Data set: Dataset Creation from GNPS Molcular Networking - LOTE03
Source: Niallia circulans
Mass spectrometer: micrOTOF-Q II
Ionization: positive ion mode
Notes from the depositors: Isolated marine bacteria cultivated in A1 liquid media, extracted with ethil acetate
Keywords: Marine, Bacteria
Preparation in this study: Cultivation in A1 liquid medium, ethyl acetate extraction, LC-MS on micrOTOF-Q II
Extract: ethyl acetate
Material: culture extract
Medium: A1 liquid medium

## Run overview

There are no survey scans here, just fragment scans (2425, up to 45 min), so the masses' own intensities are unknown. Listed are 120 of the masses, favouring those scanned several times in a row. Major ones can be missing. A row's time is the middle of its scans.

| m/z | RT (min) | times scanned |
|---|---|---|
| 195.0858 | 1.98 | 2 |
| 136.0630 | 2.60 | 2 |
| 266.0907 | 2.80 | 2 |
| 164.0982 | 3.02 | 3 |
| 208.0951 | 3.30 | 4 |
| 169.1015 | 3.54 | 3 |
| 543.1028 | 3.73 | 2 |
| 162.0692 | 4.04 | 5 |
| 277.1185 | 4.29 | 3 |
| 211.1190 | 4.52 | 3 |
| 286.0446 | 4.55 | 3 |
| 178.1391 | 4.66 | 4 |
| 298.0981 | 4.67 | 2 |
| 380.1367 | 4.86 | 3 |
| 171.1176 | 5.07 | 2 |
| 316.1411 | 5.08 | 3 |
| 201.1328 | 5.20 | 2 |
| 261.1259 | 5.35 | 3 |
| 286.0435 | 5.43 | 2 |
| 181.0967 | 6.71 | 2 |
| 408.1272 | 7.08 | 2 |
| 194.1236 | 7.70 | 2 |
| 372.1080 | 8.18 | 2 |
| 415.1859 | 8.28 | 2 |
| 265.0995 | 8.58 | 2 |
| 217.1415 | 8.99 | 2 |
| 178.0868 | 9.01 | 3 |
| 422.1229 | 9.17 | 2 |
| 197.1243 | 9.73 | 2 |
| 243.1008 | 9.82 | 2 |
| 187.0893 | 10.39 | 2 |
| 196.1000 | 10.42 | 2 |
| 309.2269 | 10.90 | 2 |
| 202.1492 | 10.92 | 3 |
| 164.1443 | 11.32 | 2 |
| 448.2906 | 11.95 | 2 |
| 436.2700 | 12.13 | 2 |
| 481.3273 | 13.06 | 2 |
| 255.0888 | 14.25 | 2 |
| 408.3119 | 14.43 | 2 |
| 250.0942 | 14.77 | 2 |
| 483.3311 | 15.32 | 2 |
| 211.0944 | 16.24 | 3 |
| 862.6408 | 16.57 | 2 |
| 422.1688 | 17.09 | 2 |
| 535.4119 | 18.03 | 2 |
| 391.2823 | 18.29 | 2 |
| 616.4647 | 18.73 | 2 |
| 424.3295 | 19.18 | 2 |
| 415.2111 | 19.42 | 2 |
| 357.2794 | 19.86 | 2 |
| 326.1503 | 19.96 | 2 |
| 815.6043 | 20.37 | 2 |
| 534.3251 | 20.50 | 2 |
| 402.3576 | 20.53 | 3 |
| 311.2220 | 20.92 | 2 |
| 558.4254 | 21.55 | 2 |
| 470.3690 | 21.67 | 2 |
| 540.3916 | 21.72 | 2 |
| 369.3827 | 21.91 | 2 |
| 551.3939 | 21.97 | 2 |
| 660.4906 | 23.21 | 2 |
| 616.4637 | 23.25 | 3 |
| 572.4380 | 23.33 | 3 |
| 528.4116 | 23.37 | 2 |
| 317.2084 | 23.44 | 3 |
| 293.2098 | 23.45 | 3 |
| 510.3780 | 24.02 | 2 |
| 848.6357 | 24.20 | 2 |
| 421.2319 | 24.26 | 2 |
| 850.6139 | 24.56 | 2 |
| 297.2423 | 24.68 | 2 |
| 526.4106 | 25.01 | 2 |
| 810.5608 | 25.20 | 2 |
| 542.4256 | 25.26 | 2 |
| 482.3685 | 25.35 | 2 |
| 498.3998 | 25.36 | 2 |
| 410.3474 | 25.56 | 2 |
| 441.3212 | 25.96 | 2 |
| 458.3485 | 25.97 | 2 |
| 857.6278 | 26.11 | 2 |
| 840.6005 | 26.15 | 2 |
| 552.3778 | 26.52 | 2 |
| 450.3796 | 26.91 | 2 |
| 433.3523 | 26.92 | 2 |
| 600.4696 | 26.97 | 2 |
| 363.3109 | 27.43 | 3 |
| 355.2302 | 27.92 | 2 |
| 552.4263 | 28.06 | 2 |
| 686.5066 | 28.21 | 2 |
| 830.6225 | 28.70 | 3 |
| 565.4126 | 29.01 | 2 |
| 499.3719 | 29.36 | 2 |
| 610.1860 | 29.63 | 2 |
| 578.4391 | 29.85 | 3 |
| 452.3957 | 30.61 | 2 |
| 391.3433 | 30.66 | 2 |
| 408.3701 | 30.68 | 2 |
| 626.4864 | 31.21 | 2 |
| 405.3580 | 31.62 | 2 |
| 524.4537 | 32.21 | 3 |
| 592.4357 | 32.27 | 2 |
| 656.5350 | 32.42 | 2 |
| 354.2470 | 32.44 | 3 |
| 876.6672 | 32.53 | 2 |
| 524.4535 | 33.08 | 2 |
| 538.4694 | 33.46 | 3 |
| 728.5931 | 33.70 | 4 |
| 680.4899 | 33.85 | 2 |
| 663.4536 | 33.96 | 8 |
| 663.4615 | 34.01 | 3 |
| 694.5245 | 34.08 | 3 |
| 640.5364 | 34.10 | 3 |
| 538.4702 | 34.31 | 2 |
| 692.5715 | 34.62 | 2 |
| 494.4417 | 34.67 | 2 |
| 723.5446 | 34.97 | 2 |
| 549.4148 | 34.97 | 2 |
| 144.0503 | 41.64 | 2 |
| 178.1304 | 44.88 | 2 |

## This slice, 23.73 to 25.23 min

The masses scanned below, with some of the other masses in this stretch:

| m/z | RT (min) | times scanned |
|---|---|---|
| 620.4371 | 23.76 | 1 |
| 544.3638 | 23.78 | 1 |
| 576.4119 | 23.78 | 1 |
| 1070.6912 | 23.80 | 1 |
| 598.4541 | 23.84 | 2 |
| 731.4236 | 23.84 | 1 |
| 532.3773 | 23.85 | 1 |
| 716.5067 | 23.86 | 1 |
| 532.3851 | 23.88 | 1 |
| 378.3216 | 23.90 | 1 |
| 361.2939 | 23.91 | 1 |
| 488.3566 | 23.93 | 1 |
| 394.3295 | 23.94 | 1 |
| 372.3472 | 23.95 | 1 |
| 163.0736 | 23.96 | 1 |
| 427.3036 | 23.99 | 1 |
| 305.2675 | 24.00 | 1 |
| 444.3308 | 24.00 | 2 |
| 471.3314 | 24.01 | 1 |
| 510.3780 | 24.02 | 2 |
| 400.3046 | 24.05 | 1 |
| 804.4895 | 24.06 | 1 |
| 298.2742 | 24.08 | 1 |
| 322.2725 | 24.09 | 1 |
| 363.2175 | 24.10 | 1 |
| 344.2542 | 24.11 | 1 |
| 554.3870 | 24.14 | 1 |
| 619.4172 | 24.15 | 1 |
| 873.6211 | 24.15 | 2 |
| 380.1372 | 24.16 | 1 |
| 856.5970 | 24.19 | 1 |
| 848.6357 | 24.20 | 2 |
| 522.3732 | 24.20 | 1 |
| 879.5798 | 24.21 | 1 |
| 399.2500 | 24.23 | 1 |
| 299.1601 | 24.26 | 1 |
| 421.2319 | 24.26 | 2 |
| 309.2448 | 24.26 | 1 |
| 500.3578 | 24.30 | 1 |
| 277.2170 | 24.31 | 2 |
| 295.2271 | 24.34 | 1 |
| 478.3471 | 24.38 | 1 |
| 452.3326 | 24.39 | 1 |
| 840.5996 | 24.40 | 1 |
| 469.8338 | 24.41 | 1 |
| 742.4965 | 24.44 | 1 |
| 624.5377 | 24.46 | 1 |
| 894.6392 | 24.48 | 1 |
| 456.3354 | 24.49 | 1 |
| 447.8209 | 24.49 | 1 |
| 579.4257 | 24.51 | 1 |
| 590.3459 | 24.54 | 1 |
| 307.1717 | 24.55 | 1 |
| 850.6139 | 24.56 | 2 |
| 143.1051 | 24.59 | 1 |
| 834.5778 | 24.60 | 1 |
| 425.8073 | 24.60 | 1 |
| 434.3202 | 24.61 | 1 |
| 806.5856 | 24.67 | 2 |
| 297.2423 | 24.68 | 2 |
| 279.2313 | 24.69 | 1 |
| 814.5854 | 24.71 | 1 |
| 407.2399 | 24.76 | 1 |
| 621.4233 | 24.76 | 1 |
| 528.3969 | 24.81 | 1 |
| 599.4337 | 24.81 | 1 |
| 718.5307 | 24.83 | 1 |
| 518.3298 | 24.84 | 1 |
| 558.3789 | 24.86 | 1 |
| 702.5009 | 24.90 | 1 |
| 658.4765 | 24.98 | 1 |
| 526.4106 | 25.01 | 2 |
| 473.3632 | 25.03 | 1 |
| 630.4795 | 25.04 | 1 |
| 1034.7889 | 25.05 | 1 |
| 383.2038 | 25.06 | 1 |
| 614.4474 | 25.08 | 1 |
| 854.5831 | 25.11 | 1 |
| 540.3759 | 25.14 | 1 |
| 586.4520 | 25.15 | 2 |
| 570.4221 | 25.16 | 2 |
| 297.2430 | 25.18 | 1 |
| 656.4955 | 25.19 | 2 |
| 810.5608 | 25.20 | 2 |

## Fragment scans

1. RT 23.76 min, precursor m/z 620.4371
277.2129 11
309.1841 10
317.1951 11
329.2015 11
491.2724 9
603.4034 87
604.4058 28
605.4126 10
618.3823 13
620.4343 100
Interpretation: Tentative composition C32H62NO10+. A better scan would help confirm this.

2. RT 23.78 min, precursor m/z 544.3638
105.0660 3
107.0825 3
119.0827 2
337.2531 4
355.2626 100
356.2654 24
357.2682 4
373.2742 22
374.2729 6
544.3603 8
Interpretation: Likely formula C32H46O6 ([M+NH4]+, ion C32H50NO6+). Likely class: Steroids and steroid derivatives.
Peak assignments: m/z 544.3603 precursor; m/z 373.2742 C24H37O3+ (loss of C8H13NO3); m/z 355.2626 C24H35O2+ (loss of C8H15NO4)

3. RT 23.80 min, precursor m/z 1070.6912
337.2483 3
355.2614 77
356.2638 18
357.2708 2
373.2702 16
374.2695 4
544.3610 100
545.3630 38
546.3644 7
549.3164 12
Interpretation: Appears at about the same time as scan 2, and together they fit one molecule, C32H46O6, as [M+NH4]+ there and [2M+NH4]+ here. The ion is then C64H96NO12+.

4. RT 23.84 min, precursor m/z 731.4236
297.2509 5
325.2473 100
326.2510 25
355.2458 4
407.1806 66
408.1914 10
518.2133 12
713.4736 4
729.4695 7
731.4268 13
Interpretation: Likely formula C38H58N4O10 ([M+H]+, ion C38H59N4O10+).
Peak assignments: m/z 731.4268 precursor; m/z 518.2133 C25H32N3O9+; m/z 408.1914 C23H26N3O4+
Ranked candidates for C38H58N4O10 [M+H]+: Lipoamicoumacin D, CCC(C)CCCCCCCCC(=O)NC(CCC(N)=O)C(=O)NC1CC(=O)OC1C(O)C(=O)NC(CC(C)C)C1Cc2cccc(O)c2C(=O)O1 (0.20); something else (0.80)

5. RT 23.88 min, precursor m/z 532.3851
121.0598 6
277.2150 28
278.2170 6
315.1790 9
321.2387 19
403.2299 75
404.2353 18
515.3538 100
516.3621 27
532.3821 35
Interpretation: Composition C28H54NO8+; not identified further.

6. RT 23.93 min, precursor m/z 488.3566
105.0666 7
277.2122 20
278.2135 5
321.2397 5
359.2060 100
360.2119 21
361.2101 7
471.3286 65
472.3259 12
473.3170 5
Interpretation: [M+NH4]+ of C26H46O7, probably CC(C)(C)CC(C)(C)c1ccc(OCCOCCOCCOCCOCCOCCO)cc1.
Peak assignments: m/z 472.3259 C25H46NO7+ (loss of CH4); m/z 471.3286 C26H47O7+ (loss of NH3); m/z 359.2060 C18H31O7+ (loss of C8H19N)
Ranked candidates for C26H46O7 [M+NH4]+: CC(C)(C)CC(C)(C)c1ccc(OCCOCCOCCOCCOCCOCCO)cc1 (0.70); something else (0.30)

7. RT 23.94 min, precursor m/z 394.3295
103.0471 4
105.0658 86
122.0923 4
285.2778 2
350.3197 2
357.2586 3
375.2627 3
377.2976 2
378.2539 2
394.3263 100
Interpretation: Tentative composition C22H45NNaO3+. This ion alone may not settle the call.

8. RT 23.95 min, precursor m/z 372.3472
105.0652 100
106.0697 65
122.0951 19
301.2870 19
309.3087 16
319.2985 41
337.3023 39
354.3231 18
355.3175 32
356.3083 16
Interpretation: Tentative composition C22H46NO3+. Much of the strong signal is not assigned to this ion.

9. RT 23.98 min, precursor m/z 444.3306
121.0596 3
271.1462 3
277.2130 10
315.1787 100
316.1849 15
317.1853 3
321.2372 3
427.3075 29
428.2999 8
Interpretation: [M+NH4]+ of C24H42O6, probably CC(C)(C)CC(C)(C)c1ccc(OCCOCCOCCOCCOCCO)cc1.
Peak assignments: m/z 428.2999 C23H42NO6+ (loss of CH4); m/z 427.3075 C24H43O6+ (loss of NH3); m/z 315.1787 C16H27O6+ (loss of C8H19N)
Ranked candidates for C24H42O6 [M+NH4]+: CC(C)(C)CC(C)(C)c1ccc(OCCOCCOCCOCCOCCO)cc1 (0.73); something else (0.27)

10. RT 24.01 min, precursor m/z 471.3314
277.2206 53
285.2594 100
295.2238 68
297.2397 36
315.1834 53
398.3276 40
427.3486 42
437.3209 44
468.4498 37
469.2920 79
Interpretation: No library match. No formula scored well.

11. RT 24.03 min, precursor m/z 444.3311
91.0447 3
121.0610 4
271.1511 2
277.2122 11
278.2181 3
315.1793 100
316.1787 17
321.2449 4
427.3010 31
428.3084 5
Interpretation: [M+NH4]+ of C24H42O6, probably CC(C)(C)CC(C)(C)c1ccc(OCCOCCOCCOCCOCCO)cc1.
Peak assignments: m/z 315.1793 C16H27O6+ (loss of C8H19N)
Ranked candidates for C24H42O6 [M+NH4]+: CC(C)(C)CC(C)(C)c1ccc(OCCOCCOCCOCCOCCO)cc1 (0.74); something else (0.26)

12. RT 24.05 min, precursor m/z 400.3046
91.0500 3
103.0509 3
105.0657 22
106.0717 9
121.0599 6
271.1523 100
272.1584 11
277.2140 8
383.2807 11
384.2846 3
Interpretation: Likely formula C22H38O5 ([M+NH4]+, ion C22H42NO5+). A better scan would help confirm this.
Peak assignments: m/z 383.2807 C22H39O5+ (loss of NH3); m/z 271.1523 C14H23O5+ (loss of C8H19N)
Ranked candidates for C22H38O5 [M+NH4]+: Triton X-45(n=4), CC(C)(C)CC(C)(C)c1ccc(OCCOCCOCCOCCO)cc1 (0.48); something else (0.52)

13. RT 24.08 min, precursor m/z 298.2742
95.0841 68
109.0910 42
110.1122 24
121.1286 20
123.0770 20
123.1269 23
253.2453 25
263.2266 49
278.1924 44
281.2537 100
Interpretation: Composition C18H36NO2+; not identified further. Much of the strong signal is not assigned to this ion.

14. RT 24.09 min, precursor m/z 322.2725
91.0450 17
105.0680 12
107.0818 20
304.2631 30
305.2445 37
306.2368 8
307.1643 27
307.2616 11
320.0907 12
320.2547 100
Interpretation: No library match. No formula scored well. Mass differences fit NH3 to 305.2445, H2O to 304.2631.

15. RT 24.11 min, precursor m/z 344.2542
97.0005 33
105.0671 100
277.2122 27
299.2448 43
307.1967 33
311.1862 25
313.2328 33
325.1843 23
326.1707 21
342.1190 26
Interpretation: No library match. No formula scored well.

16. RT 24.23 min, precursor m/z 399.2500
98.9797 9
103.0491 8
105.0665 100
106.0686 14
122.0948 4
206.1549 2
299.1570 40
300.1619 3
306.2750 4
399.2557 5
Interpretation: Tentative composition C18H40O7P+. A better scan would help confirm this.

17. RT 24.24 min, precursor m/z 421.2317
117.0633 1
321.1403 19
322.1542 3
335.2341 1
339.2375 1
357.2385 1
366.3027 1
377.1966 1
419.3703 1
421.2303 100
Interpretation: Tentative composition C18H39NaO7P+.

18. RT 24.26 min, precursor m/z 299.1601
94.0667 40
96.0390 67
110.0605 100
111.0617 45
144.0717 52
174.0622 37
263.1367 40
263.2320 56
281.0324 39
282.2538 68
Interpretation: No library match. No formula scored well.

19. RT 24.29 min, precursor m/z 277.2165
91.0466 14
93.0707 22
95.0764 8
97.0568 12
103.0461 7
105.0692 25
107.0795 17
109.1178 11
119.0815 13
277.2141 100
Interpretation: Likely formula C18H28O2 ([M+H]+, ion C18H29O2+).

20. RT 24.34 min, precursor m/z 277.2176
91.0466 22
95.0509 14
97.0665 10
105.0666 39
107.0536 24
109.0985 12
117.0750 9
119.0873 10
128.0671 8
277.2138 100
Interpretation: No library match. No formula scored well.

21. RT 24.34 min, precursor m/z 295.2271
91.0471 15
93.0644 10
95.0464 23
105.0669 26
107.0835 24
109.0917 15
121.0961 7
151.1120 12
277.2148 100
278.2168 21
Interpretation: Composition C18H31O3+; not identified further. Much of the strong signal is not assigned to this ion.

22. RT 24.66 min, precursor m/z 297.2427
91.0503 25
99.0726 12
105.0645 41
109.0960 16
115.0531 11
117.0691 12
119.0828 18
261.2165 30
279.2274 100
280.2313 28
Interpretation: Tentative composition C18H33O3+. Much of the strong signal is not assigned to this ion.

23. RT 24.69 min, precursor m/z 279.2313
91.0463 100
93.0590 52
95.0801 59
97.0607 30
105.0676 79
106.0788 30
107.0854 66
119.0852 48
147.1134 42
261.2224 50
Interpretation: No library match. No formula scored well. By mass alone: 107.0854 C8H11+.

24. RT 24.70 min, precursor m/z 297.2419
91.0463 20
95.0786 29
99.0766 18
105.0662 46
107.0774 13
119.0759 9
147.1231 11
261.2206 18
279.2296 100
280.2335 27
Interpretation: Likely formula C18H32O3 ([M+H]+, ion C18H33O3+). Much of the strong signal is not assigned to this ion.

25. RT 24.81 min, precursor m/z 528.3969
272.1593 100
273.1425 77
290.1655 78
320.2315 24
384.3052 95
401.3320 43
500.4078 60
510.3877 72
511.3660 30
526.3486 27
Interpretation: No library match. No formula scored well. Mass differences fit H2O to 510.3877.

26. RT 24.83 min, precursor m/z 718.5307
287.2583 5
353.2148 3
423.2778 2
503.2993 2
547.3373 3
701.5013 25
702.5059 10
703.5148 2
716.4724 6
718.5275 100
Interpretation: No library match. Formula candidates: C42H72NO8+ 0.15. Mass differences fit NH3 to 701.5013.

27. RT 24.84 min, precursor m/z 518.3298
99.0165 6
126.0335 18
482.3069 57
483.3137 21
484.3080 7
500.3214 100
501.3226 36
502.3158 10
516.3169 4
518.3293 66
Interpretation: Likely formula C30H47NO4S ([M+H]+, ion C30H48NO4S+). Likely class: Steroids and steroid derivatives.
Peak assignments: m/z 518.3293 precursor; m/z 500.3214 C30H46NO3S+ (loss of H2O); m/z 482.3069 C30H44NO2S+ (loss of 2 H2O)

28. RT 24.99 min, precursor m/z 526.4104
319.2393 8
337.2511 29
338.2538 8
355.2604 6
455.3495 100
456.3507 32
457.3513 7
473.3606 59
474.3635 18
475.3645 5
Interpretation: Likely formula C30H52O6 ([M+NH4]+, ion C30H56NO6+). Likely class: Steroids and steroid derivatives.
Peak assignments: m/z 473.3606 C30H49O4+ (loss of 2 H2O + NH3); m/z 455.3495 C30H47O3+

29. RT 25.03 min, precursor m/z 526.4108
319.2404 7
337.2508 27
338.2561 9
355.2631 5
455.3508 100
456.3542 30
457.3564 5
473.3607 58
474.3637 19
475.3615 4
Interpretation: Likely formula C30H52O6 ([M+NH4]+, ion C30H56NO6+). Likely class: Steroids and steroid derivatives.
Peak assignments: m/z 473.3607 C30H49O4+ (loss of 2 H2O + NH3); m/z 455.3508 C30H47O3+

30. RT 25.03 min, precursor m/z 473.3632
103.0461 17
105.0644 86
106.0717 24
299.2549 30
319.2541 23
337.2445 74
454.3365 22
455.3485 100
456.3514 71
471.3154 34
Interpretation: Composition C30H49O4+; not identified further. Much of the strong signal is not assigned to this ion.

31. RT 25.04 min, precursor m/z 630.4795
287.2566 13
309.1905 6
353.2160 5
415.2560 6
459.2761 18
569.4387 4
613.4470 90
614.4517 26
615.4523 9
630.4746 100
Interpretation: Likely formula C31H64O11 ([M+NH4]+, ion C31H68NO11+).

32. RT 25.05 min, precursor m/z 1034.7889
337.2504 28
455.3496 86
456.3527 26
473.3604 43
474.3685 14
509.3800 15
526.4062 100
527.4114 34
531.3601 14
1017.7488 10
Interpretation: Appears at about the same time as scan 28, and the two masses fit one molecule, C30H52O6, as [M+NH4]+ there and [2M+NH4]+ here. That would make the ion C60H108NO12+.
Peak assignments: m/z 509.3800 C37H49O+; m/z 473.3604 C30H49O4+; m/z 455.3496 C30H47O3+; m/z 337.2504 C24H33O+

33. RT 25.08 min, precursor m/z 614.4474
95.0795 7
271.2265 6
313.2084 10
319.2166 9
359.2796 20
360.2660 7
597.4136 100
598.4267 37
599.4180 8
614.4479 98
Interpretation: Tentative composition C30H64NO11+. This spectrum alone may not be enough to confirm it.

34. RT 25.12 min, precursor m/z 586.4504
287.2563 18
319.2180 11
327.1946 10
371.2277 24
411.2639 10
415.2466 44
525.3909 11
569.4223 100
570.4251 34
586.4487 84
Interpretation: Tentative composition C29H64NO10+. A better scan would help confirm this.
Peak assignments: m/z 586.4487 precursor; m/z 569.4223 C29H61O10+ (loss of NH3); m/z 371.2277 C16H35O9+; m/z 287.2563 C17H35O3+

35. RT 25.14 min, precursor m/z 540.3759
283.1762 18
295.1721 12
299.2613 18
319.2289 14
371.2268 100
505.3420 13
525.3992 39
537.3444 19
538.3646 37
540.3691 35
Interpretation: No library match. No formula scored well.

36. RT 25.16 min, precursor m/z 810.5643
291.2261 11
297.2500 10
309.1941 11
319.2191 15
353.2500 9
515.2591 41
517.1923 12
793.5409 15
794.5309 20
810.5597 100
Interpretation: Tentative composition C41H80NO14+. A better scan would help confirm this.
Peak assignments: m/z 810.5597 precursor; m/z 794.5309 C40H76NO14+ (loss of CH4); m/z 353.2500 C24H33O2+

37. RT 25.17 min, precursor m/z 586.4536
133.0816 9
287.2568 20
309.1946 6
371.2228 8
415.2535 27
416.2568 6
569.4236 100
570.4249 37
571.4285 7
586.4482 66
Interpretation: Tentative composition C29H64NO10+. Likely class: Organooxygen compounds. A better scan would help confirm this.
Peak assignments: m/z 586.4482 precursor; m/z 569.4236 C29H61O10+ (loss of NH3); m/z 415.2535 C18H39O10+ (loss of C11H25N); m/z 287.2568 C17H35O3+

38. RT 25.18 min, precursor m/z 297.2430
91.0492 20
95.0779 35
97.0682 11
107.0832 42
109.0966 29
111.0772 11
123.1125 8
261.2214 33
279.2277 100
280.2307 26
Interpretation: Likely formula C18H32O3 ([M+H]+, ion C18H33O3+). Much of the strong signal is not assigned to this ion.

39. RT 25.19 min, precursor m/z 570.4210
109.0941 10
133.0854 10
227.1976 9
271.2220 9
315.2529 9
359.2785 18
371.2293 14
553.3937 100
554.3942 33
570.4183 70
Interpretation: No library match. No formula scored well. Mass differences fit NH3 to 553.3937.

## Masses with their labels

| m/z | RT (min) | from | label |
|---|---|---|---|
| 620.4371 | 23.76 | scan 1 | tentatively C32H62NO10+ |
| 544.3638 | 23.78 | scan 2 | probably C32H46O6 [M+NH4]+ |
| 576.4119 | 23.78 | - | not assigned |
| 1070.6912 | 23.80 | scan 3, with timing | probably [2M+NH4]+ of the molecule that gives 544.3638 (C32H46O6) |
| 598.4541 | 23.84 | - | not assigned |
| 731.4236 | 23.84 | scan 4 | probably C38H58N4O10 [M+H]+ |
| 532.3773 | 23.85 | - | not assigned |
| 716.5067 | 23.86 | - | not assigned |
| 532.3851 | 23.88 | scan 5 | probably C28H54NO8+ |
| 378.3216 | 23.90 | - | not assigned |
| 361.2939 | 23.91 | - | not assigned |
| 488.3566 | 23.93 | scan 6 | likely CC(C)(C)CC(C)(C)c1ccc(OCCOCCOCCOCCOCCOCCO)cc1, C26H46O7 [M+NH4]+, usually a lab contaminant |
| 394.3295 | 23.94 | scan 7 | tentatively C22H45NNaO3+ |
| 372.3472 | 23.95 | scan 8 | tentatively C22H46NO3+ (the spectrum may be mixed) |
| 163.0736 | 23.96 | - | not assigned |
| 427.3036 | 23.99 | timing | probably [M+H]+ of the molecule that gives 444.3308 (likely CC(C)(C)CC(C)(C)c1ccc(OCCOCCOCCOCCOCCO)cc1), usually a lab contaminant |
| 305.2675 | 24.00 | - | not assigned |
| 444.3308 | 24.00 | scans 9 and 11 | likely CC(C)(C)CC(C)(C)c1ccc(OCCOCCOCCOCCOCCO)cc1, C24H42O6 [M+NH4]+, usually a lab contaminant |
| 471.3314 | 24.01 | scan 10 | not assigned |
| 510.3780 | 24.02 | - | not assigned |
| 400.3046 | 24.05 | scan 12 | probably C22H38O5 [M+NH4]+ |
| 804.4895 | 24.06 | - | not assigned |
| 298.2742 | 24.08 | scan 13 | probably C18H36NO2+ (the spectrum may be mixed) |
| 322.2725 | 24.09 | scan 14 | not assigned |
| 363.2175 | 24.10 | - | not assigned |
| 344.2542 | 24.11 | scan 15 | not assigned |
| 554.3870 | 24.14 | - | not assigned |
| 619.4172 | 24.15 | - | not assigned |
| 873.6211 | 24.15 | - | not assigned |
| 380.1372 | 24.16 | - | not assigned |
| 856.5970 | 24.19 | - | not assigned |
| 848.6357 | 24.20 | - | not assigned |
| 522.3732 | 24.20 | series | probably an ethoxylated polymer, in a series with steps of C2H4O |
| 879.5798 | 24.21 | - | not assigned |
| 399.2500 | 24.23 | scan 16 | tentatively C18H40O7P+ |
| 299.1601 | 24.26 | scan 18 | not assigned |
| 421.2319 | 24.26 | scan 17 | tentatively C18H39NaO7P+ |
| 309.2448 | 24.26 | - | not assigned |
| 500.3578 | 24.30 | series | probably an ethoxylated polymer, in a series with steps of C2H4O |
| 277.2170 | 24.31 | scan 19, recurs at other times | probably C18H28O2 [M+H]+ (perhaps background, or a peak's tail) |
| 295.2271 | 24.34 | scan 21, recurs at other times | probably C18H31O3+ (the spectrum may be mixed) (perhaps background, or a peak's tail) |
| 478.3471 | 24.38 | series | probably an ethoxylated polymer, in a series with steps of C2H4O |
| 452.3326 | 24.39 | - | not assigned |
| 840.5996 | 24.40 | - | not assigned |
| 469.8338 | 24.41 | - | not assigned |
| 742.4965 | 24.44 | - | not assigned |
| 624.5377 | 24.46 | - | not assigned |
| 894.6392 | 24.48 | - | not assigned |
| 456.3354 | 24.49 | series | probably an ethoxylated polymer, in a series with steps of C2H4O |
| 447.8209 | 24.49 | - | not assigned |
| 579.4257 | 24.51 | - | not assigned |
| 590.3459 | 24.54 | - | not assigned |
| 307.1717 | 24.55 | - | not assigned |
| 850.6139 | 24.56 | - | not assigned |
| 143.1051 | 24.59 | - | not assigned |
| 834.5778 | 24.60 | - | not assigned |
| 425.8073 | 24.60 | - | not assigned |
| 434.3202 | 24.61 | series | probably an ethoxylated polymer, in a series with steps of C2H4O |
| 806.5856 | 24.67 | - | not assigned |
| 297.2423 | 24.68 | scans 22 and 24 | probably C18H32O3 [M+H]+ (the spectrum may be mixed) |
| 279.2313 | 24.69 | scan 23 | not assigned |
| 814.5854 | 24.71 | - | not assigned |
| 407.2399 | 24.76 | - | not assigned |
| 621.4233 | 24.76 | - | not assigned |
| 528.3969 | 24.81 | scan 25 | not assigned |
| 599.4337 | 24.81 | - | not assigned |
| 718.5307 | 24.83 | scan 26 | not assigned |
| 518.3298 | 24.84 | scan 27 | probably C30H47NO4S [M+H]+ |
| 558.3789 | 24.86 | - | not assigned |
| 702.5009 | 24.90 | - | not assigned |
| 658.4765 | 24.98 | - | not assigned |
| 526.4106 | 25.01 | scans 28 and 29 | probably C30H52O6 [M+NH4]+ |
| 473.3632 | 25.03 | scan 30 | probably C30H49O4+ (the spectrum may be mixed) |
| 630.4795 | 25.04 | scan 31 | probably C31H64O11 [M+NH4]+, in a PEG-type series, so probably a contaminant |
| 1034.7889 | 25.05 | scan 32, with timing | probably [2M+NH4]+ of the molecule that gives 526.4106 (C30H52O6) |
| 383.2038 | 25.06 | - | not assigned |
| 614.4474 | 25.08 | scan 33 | tentatively C30H64NO11+ |
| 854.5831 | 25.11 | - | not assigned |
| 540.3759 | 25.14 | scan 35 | not assigned |
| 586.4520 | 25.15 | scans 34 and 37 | tentatively C29H64NO10+, in a PEG-type series, so probably a contaminant |
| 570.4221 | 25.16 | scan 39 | not assigned |
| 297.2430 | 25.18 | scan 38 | probably C18H32O3 [M+H]+ (the spectrum may be mixed) |
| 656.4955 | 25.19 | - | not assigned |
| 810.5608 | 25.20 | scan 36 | tentatively C41H80NO14+ |

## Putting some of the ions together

- At 23.78 min, 2 masses probably come from one molecule, C32H46O6: 544.3638 [M+NH4]+ and 1070.6912 [2M+NH4]+.
- At 24.00 min, 2 masses probably come from one molecule, likely CC(C)(C)CC(C)(C)c1ccc(OCCOCCOCCOCCOCCO)cc1 (C24H42O6), usually a lab contaminant: 444.3308 [M+NH4]+ and 427.3036 [M+H]+.
- At 25.01 min, 2 masses probably come from one molecule, C30H52O6: 526.4106 [M+NH4]+ and 1034.7889 [2M+NH4]+.